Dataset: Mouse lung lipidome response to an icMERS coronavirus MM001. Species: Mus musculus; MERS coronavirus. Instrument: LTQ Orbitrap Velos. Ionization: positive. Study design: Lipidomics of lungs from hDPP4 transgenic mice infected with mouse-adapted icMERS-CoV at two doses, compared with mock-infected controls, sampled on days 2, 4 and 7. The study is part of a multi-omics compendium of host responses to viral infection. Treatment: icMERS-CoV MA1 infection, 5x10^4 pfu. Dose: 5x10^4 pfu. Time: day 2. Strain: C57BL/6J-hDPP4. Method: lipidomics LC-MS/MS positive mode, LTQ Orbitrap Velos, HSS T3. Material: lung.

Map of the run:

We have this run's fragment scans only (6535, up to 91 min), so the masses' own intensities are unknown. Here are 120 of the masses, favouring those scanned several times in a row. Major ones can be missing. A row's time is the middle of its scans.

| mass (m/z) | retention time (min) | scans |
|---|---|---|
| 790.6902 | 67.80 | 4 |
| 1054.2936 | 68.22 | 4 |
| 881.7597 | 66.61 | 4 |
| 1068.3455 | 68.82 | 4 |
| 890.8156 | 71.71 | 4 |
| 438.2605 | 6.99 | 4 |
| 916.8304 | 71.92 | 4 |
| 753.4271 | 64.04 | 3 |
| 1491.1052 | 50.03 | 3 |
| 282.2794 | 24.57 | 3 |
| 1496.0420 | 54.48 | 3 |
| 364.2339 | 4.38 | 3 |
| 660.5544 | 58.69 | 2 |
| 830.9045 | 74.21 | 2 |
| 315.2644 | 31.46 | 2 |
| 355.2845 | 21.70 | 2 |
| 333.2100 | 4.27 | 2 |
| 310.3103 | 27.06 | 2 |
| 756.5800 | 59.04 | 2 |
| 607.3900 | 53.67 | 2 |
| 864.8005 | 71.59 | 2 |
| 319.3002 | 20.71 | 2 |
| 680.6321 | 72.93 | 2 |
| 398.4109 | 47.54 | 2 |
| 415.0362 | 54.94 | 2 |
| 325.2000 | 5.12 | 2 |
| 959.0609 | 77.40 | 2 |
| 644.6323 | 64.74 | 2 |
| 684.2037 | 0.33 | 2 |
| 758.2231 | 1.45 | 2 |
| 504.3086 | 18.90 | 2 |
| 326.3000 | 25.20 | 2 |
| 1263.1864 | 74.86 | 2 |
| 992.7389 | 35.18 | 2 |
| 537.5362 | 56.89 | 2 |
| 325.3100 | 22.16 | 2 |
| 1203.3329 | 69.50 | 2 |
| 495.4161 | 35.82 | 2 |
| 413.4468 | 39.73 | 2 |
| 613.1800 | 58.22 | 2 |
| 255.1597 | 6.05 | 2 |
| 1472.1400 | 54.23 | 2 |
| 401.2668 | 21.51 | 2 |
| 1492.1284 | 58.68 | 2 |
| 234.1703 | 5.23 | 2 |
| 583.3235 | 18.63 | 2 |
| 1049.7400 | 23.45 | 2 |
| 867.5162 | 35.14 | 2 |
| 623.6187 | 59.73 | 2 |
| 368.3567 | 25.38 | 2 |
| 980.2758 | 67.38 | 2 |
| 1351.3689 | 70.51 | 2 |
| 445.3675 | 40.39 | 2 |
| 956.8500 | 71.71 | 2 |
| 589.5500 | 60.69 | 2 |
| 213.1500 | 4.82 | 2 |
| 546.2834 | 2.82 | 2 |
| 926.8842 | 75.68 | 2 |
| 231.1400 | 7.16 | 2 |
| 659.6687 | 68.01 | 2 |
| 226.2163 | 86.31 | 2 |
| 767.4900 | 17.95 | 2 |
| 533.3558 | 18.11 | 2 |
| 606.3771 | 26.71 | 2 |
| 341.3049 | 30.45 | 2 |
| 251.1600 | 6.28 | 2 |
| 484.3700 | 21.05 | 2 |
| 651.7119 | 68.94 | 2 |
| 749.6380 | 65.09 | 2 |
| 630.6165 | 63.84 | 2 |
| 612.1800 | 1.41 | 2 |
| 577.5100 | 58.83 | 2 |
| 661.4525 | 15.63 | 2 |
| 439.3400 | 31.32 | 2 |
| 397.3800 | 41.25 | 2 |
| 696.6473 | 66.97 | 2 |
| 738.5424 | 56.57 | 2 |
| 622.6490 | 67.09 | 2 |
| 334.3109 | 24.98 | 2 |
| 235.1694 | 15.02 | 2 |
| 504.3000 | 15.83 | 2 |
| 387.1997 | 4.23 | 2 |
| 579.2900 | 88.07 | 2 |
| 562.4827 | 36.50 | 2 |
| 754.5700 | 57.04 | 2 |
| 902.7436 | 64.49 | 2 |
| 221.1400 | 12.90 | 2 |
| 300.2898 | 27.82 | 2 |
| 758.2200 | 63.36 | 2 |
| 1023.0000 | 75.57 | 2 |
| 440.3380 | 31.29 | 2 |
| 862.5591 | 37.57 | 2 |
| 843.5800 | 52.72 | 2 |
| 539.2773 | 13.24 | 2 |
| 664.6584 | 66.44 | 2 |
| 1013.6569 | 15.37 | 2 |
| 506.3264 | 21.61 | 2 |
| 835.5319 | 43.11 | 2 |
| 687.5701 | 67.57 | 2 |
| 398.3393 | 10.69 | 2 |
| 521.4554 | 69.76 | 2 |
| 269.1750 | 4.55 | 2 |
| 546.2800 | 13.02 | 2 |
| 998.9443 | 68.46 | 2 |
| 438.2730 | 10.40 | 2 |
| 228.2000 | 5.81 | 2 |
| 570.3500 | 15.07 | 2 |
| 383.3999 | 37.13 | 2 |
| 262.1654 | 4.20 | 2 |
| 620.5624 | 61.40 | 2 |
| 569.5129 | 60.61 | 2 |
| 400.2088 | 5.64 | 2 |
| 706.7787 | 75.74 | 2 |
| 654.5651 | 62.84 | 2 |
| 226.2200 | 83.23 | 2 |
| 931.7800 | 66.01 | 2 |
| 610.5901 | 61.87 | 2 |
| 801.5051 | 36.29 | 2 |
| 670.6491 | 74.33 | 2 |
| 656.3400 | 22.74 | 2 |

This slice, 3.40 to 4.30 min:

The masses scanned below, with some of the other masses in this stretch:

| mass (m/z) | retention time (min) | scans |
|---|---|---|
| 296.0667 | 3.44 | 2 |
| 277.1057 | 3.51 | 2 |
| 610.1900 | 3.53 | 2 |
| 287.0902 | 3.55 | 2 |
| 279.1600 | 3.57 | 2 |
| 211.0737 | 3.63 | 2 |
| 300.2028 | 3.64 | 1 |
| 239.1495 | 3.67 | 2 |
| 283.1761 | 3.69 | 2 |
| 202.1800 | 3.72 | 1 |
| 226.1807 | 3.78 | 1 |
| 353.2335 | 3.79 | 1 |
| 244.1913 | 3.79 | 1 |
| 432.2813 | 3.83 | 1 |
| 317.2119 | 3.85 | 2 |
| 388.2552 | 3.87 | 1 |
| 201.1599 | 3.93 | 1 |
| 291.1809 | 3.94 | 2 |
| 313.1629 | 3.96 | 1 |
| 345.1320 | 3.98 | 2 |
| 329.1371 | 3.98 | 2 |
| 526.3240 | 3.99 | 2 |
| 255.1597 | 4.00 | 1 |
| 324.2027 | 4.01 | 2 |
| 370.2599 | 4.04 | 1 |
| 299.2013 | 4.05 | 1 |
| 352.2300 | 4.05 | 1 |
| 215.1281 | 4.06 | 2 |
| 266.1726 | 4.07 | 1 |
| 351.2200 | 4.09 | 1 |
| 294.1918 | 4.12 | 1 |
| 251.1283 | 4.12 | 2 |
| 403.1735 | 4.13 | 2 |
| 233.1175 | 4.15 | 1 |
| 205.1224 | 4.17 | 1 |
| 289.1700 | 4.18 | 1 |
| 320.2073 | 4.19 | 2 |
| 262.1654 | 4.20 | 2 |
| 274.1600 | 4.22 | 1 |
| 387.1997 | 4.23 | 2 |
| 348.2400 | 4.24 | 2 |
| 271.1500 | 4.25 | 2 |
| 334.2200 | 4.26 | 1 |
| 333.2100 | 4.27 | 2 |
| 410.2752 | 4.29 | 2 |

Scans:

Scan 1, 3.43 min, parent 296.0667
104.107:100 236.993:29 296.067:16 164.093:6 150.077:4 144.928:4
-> Precursor loses C3H9N to 236.993. Low-mass fragments fit 104.107 C5H14NO+.

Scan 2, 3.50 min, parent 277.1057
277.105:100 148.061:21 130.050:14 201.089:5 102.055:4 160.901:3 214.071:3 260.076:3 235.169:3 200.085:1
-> Low-mass fragments fit 130.050 C5H8NO3+, 102.055 C4H8NO2+.

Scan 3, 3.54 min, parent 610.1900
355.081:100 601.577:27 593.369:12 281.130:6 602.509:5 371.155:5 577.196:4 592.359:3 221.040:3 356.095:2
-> Tentative formulas, best first: C29H33NNaO12+ 0.13.

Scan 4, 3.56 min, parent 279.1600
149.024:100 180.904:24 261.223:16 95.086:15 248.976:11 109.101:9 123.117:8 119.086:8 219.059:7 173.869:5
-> C16H23O4+; most likely C16H22O4 as [M+H]+. No structure assigned. A better scan would help confirm this. Confidence 0.79.
Possible structures for C16H22O4 [M+H]+ (probability): Dibutyl phthalate, CCCCOC(=O)c1ccccc1C(=O)OCCCC 0.11; not listed 0.89
Fragment ions: 149.024 C8H5O3+; 123.117 C9H15+; 119.086 C9H11+; 109.101 C8H13+; 95.086 C7H11+

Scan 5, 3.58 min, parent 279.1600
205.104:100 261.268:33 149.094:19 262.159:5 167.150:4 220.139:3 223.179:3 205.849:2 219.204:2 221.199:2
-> Tentative composition C16H23O4+. A better scan would help confirm this. Some main peaks are unassigned, so the spectrum may be mixed.

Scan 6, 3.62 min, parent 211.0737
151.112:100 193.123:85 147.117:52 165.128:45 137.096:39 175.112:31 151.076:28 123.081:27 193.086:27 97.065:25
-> Unknown.

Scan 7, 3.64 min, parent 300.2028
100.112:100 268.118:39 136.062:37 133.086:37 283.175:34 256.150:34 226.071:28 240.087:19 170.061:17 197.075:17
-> Precursor loses NH3 to 283.175. Low-mass fragments fit 100.112 C6H14N+.

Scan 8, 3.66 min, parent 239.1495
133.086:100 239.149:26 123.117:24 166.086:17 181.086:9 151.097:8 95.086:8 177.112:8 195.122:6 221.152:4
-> [M+H]+ of C10H22O6, probably pentaethylene glycol, OCCOCCOCCOCCOCCO. Confidence 0.72. Likely class: Organooxygen compounds.
Possible structures for C10H22O6 [M+H]+ (probability): pentaethylene glycol, OCCOCCOCCOCCOCCO 0.72; not listed 0.28
Fragment ions: 239.149 C10H23O6+ (precursor); 195.122 C8H19O5+; 177.112 C8H17O4+ (piece *CCOCCOCCOCCO); 151.097 C6H15O4+ (piece *OCCOCCOCCO); 133.086 C6H13O3+ (piece *CCOCCOCCO); 123.117 C9H15+; 95.086 C7H11+

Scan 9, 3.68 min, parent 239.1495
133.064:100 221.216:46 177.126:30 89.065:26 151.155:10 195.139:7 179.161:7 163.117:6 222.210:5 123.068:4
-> Tentative composition C10H23O6+. A better scan would help confirm this. Some main peaks are unassigned, so the spectrum may be mixed.

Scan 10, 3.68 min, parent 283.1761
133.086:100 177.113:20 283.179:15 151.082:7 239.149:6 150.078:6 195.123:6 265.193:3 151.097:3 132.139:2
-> [M+H]+ of C12H26O7: Hexaethylene glycol, OCCOCCOCCOCCOCCOCCO. Confidence 0.95.
Possible structures for C12H26O7 [M+H]+ (probability): Hexaethylene glycol, OCCOCCOCCOCCOCCOCCO 0.95; not listed 0.05
Fragment ions: 239.149 C10H23O6+; 195.123 C8H19O5+ (piece *OCCOCCOCCOCCO); 177.113 C8H17O4+ (piece *CCOCCOCCOCCO); 133.086 C6H13O3+ (piece *CCOCCOCCO)

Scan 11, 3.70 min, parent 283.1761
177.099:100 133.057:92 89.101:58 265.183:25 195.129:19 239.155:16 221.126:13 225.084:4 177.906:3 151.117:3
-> Composition C12H27O7+; not identified further. A better scan would help confirm this. Some main peaks are unassigned, so the spectrum may be mixed.

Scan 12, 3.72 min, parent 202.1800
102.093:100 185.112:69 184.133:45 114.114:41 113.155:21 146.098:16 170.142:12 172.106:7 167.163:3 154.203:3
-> Tentative composition C11H24NO2+. Some main peaks are unassigned, so the spectrum may be mixed.

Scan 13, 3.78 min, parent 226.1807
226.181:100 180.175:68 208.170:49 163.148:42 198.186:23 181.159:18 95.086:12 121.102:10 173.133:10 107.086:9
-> Composition C13H24NO2+; not identified further. Confidence 1.00.
Fragment ions: 226.181 C13H24NO2+ (precursor); 208.170 C13H22NO+; 198.186 C12H24NO+; 181.159 C12H21O+; 180.175 C12H22N+; 173.133 C13H17+; 163.148 C12H19+; 121.102 C9H13+; 107.086 C8H11+; 95.086 C7H11+

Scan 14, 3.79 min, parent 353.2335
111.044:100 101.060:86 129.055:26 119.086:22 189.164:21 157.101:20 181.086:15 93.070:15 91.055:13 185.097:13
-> Tentative composition C20H33O5+. Confidence 0.80.
Fragment ions: 189.164 C14H21+; 185.097 C13H13O+; 181.086 C10H13O3+; 157.101 C12H13+; 129.055 C6H9O3+; 119.086 C9H11+; 111.044 C6H7O2+; 101.060 C5H9O2+; 93.070 C7H9+; 91.055 C7H7+

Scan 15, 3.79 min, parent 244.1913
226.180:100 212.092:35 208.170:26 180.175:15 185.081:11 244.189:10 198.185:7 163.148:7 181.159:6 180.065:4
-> C13H26NO3+; most likely C13H25NO3 as [M+H]+. No structure assigned. Confidence 0.92.
Fragment ions: 244.189 C13H26NO3+ (precursor); 226.180 C13H24NO2+; 208.170 C13H22NO+; 198.185 C12H24NO+; 181.159 C12H21O+; 180.175 C12H22N+; 163.148 C12H19+

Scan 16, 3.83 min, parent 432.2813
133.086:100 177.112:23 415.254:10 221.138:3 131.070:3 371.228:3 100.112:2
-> [M+NH4]+ of C18H38O10: Nonaethylene glycol, OCCOCCOCCOCCOCCOCCOCCOCCOCCO, or an isomer much like it. Confidence 0.97. Likely class: Organooxygen compounds.
Possible structures for C18H38O10 [M+NH4]+ (probability): Nonaethylene glycol, OCCOCCOCCOCCOCCOCCOCCOCCOCCO 0.46; not listed 0.54
Fragment ions: 415.254 C18H39O10+; 177.112 C8H17O4+; 133.086 C6H13O3+

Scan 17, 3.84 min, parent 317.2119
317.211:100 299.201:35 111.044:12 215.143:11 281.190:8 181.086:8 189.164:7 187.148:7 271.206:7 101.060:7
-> Composition C20H29O3+; not identified further. Confidence 1.00.
Fragment ions: 317.211 C20H29O3+ (precursor); 299.201 C20H27O2+; 281.190 C20H25O+; 271.206 C19H27O+; 215.143 C15H19O+; 189.164 C14H21+; 187.148 C14H19+; 181.086 C10H13O3+; 111.044 C6H7O2+; 101.060 C5H9O2+

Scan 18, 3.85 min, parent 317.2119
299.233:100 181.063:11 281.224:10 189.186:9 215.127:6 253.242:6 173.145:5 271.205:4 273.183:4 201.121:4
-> Composition C20H29O3+; not identified further. A better scan would help confirm this. Some main peaks are unassigned, so the spectrum may be mixed.

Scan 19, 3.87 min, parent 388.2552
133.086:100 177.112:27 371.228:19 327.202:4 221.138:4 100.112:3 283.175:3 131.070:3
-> Likely Octaethylene glycol, OCCOCCOCCOCCOCCOCCOCCOCCO or a close isomer (C16H34O9, [M+NH4]+). Confidence 0.88. Likely class: Organooxygen compounds.
Possible structures for C16H34O9 [M+NH4]+ (probability): Octaethylene glycol, OCCOCCOCCOCCOCCOCCOCCOCCO 0.46; not listed 0.54
Fragment ions: 371.228 C16H35O9+; 327.202 C14H31O8+; 177.112 C8H17O4+; 133.086 C6H13O3+

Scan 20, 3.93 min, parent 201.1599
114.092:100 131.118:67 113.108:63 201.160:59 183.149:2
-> C10H21N2O2+; most likely C10H20N2O2 as [M+H]+. No structure assigned. Confidence 0.98.
Fragment ions: 201.160 C10H21N2O2+ (precursor); 131.118 C6H15N2O+; 114.092 C6H12NO+; 113.108 C6H13N2+

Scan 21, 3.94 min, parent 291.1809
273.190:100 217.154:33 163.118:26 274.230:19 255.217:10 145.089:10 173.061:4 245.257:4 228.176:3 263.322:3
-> Tentative composition C14H27O6+. Another ion of the same compound would help confirm this. Some main peaks are unassigned, so the spectrum may be mixed.

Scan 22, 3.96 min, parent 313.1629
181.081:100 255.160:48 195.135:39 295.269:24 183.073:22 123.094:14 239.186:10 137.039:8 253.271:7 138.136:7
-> Tentative composition C14H26NaO6+. A better scan would help confirm this.

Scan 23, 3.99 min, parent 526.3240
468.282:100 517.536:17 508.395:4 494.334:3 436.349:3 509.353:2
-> Tentative formulas, best first: C24H48NO11+ 0.08.

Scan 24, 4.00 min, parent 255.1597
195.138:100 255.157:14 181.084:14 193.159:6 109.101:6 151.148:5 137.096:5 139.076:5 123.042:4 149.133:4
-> C14H23O4+; most likely C14H22O4 as [M+H]+. No structure assigned. Confidence 0.86.
Fragment ions: 255.157 C14H23O4+ (precursor); 195.138 C12H19O2+; 193.159 C13H21O+; 151.148 C11H19+; 139.076 C8H11O2+; 137.096 C9H13O+; 109.101 C8H13+

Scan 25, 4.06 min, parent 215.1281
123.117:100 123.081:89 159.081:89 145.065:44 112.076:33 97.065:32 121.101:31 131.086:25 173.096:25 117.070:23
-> Low-mass fragments fit 123.117 C9H15+, 121.101 C9H13+.

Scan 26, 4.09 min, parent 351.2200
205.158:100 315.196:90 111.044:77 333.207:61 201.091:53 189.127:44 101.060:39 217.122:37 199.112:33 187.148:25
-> Unknown.

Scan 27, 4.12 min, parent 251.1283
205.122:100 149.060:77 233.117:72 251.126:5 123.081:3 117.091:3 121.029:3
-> C14H19O4+; most likely C14H18O4 as [M+H]+. No structure assigned. Confidence 1.00. Likely class: Organooxygen compounds.
Possible structures for C14H18O4 [M+H]+ (probability): 5-(4-ethoxyphenyl)-3-methyl-5-oxopentanoic acid, CCOc1ccc(C(=O)CC(C)CC(=O)O)cc1 0.22; 6-(4-ethoxyphenyl)-6-oxohexanoic acid, CCOc1ccc(C(=O)CCCCC(=O)O)cc1 0.17; not listed 0.61
Fragment ions: 251.126 C14H19O4+ (precursor); 233.117 C14H17O3+; 205.122 C13H17O2+; 149.060 C9H9O2+

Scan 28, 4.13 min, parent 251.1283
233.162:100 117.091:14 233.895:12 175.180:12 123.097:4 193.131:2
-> Composition C14H19O4+; not identified further. A better scan would help confirm this. Some main peaks are unassigned, so the spectrum may be mixed.

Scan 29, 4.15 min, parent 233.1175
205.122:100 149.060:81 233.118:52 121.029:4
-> Comes out with scan 27, and together they fit one molecule, C14H18O4, as [M+H]+ there and [M+H-H2O]+ here. So this ion is probably C14H17O3+.
Fragment ions: 233.118 C14H17O3+ (precursor); 205.122 C13H17O2+; 149.060 C9H9O2+

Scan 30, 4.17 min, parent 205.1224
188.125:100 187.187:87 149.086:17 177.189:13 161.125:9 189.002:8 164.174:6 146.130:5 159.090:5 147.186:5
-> Composition C13H17O2+; not identified further. Possibly formed in the source. Some main peaks are unassigned, so the spectrum may be mixed.

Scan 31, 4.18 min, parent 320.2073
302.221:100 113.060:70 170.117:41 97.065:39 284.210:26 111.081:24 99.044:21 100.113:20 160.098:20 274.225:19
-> Tentative composition C15H30NO6+. A better scan would help confirm this. Confidence 0.80.
Fragment ions: 170.117 C9H16NO2+; 160.098 C7H14NO3+; 113.060 C6H9O2+; 111.081 C7H11O+; 99.044 C5H7O2+; 97.065 C6H9O+

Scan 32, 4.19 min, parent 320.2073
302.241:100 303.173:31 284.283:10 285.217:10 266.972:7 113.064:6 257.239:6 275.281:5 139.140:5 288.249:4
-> Tentative composition C15H30NO6+. A better scan would help confirm this. Some main peaks are unassigned, so the spectrum may be mixed.

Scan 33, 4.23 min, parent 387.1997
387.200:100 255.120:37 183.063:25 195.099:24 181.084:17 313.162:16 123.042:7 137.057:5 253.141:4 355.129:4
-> C17H32NaO8+; most likely C17H32O8 as [M+Na]+. No structure assigned. Confidence 0.85.
Fragment ions: 387.200 C17H32NaO8+ (precursor); 255.120 C11H20NaO5+; 253.141 C12H22NaO4+; 195.099 C9H16NaO3+; 183.063 C7H12NaO4+; 181.084 C8H14NaO3+; 137.057 C6H10NaO2+; 123.042 C5H8NaO2+

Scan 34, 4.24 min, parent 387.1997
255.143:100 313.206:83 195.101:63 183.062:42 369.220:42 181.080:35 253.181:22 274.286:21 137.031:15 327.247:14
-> Tentative composition C17H32NaO8+. A better scan would help confirm this.

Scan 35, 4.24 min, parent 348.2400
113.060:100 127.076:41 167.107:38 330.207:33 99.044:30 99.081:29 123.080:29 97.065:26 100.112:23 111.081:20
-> Tentative composition C17H34NO6+. Confidence 0.78.
Fragment ions: 167.107 C10H15O2+; 127.076 C7H11O2+; 123.080 C8H11O+; 113.060 C6H9O2+; 111.081 C7H11O+; 100.112 C6H14N+; 99.081 C6H11O+; 99.044 C5H7O2+; 97.065 C6H9O+

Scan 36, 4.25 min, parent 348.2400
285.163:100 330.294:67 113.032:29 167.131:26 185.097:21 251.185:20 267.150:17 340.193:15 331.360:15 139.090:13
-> Tentative composition C17H34NO6+. A better scan would help confirm this. Some main peaks are unassigned, so the spectrum may be mixed.

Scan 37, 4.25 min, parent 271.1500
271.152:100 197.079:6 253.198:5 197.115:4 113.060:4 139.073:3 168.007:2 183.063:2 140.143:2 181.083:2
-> Not annotated.

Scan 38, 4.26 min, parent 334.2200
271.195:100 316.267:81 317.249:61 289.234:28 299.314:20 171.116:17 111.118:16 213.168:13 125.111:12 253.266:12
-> Low-mass fragments fit 111.118 C8H15+.

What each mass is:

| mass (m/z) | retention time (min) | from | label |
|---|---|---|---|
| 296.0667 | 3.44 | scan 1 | not assigned |
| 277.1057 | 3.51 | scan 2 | not assigned |
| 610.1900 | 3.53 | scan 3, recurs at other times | not assigned (perhaps background, or a peak's tail) |
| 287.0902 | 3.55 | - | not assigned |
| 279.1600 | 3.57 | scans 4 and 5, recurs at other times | probably C16H22O4 [M+H]+ (perhaps background, or a peak's tail) |
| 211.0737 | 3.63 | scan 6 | not assigned |
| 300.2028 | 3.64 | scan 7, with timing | probably [M+NH4]+ of the molecule that gives 283.1761 (Hexaethylene glycol), usually a lab contaminant |
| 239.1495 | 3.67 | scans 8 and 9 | likely pentaethylene glycol, C10H22O6 [M+H]+, usually a lab contaminant |
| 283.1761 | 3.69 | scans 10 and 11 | Hexaethylene glycol, C12H26O7 [M+H]+, usually a lab contaminant |
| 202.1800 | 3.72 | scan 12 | tentatively C11H24NO2+ (the spectrum may be mixed) |
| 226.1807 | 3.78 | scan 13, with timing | probably [M+H-H2O]+ of the molecule that gives 244.1913 (C13H25NO3) |
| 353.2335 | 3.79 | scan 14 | tentatively C20H33O5+ |
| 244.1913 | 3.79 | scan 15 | probably C13H25NO3 [M+H]+ |
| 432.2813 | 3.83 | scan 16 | Nonaethylene glycol or an isomer, C18H38O10 [M+NH4]+, usually a lab contaminant |
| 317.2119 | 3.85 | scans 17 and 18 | C20H29O3+ |
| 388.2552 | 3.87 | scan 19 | likely Octaethylene glycol or an isomer, C16H34O9 [M+NH4]+, usually a lab contaminant |
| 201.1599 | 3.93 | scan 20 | probably C10H20N2O2 [M+H]+ |
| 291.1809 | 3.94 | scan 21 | tentatively C14H27O6+ (the spectrum may be mixed) |
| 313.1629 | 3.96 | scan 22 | tentatively C14H26NaO6+ |
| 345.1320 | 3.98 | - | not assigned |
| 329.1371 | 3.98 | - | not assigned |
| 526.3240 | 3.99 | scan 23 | not assigned |
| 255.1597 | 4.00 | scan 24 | probably C14H22O4 [M+H]+ |
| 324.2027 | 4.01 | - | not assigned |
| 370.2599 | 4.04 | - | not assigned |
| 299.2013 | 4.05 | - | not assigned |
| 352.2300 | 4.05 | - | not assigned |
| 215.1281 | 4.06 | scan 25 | not assigned |
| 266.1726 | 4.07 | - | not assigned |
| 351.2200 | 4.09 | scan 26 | not assigned |
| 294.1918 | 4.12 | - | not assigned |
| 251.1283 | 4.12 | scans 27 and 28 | probably C14H18O4 [M+H]+ |
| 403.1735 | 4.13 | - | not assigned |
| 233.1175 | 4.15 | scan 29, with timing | probably [M+H-H2O]+ of the molecule that gives 251.1283 (C14H18O4) |
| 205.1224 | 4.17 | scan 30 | probably C13H17O2+ (the spectrum may be mixed) |
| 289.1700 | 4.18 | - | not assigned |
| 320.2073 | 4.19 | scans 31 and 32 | tentatively C15H30NO6+ |
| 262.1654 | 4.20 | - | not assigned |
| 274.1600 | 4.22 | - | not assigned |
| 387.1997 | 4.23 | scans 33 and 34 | probably C17H32O8 [M+Na]+ |
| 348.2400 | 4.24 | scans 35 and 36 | tentatively C17H34NO6+ |
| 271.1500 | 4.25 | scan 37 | not assigned |
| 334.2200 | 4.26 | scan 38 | not assigned |
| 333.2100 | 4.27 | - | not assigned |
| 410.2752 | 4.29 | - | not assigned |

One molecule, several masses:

- At 3.69 min, 2 masses probably come from one molecule, Hexaethylene glycol (C12H26O7), usually a lab contaminant: 283.1761 [M+H]+ and 300.2028 [M+NH4]+.
- At 3.79 min, 2 masses probably come from one molecule, C13H25NO3: 244.1913 [M+H]+ and 226.1807 [M+H-H2O]+.
- At 4.12 min, 2 masses probably come from one molecule, C14H18O4: 251.1283 [M+H]+ and 233.1175 [M+H-H2O]+.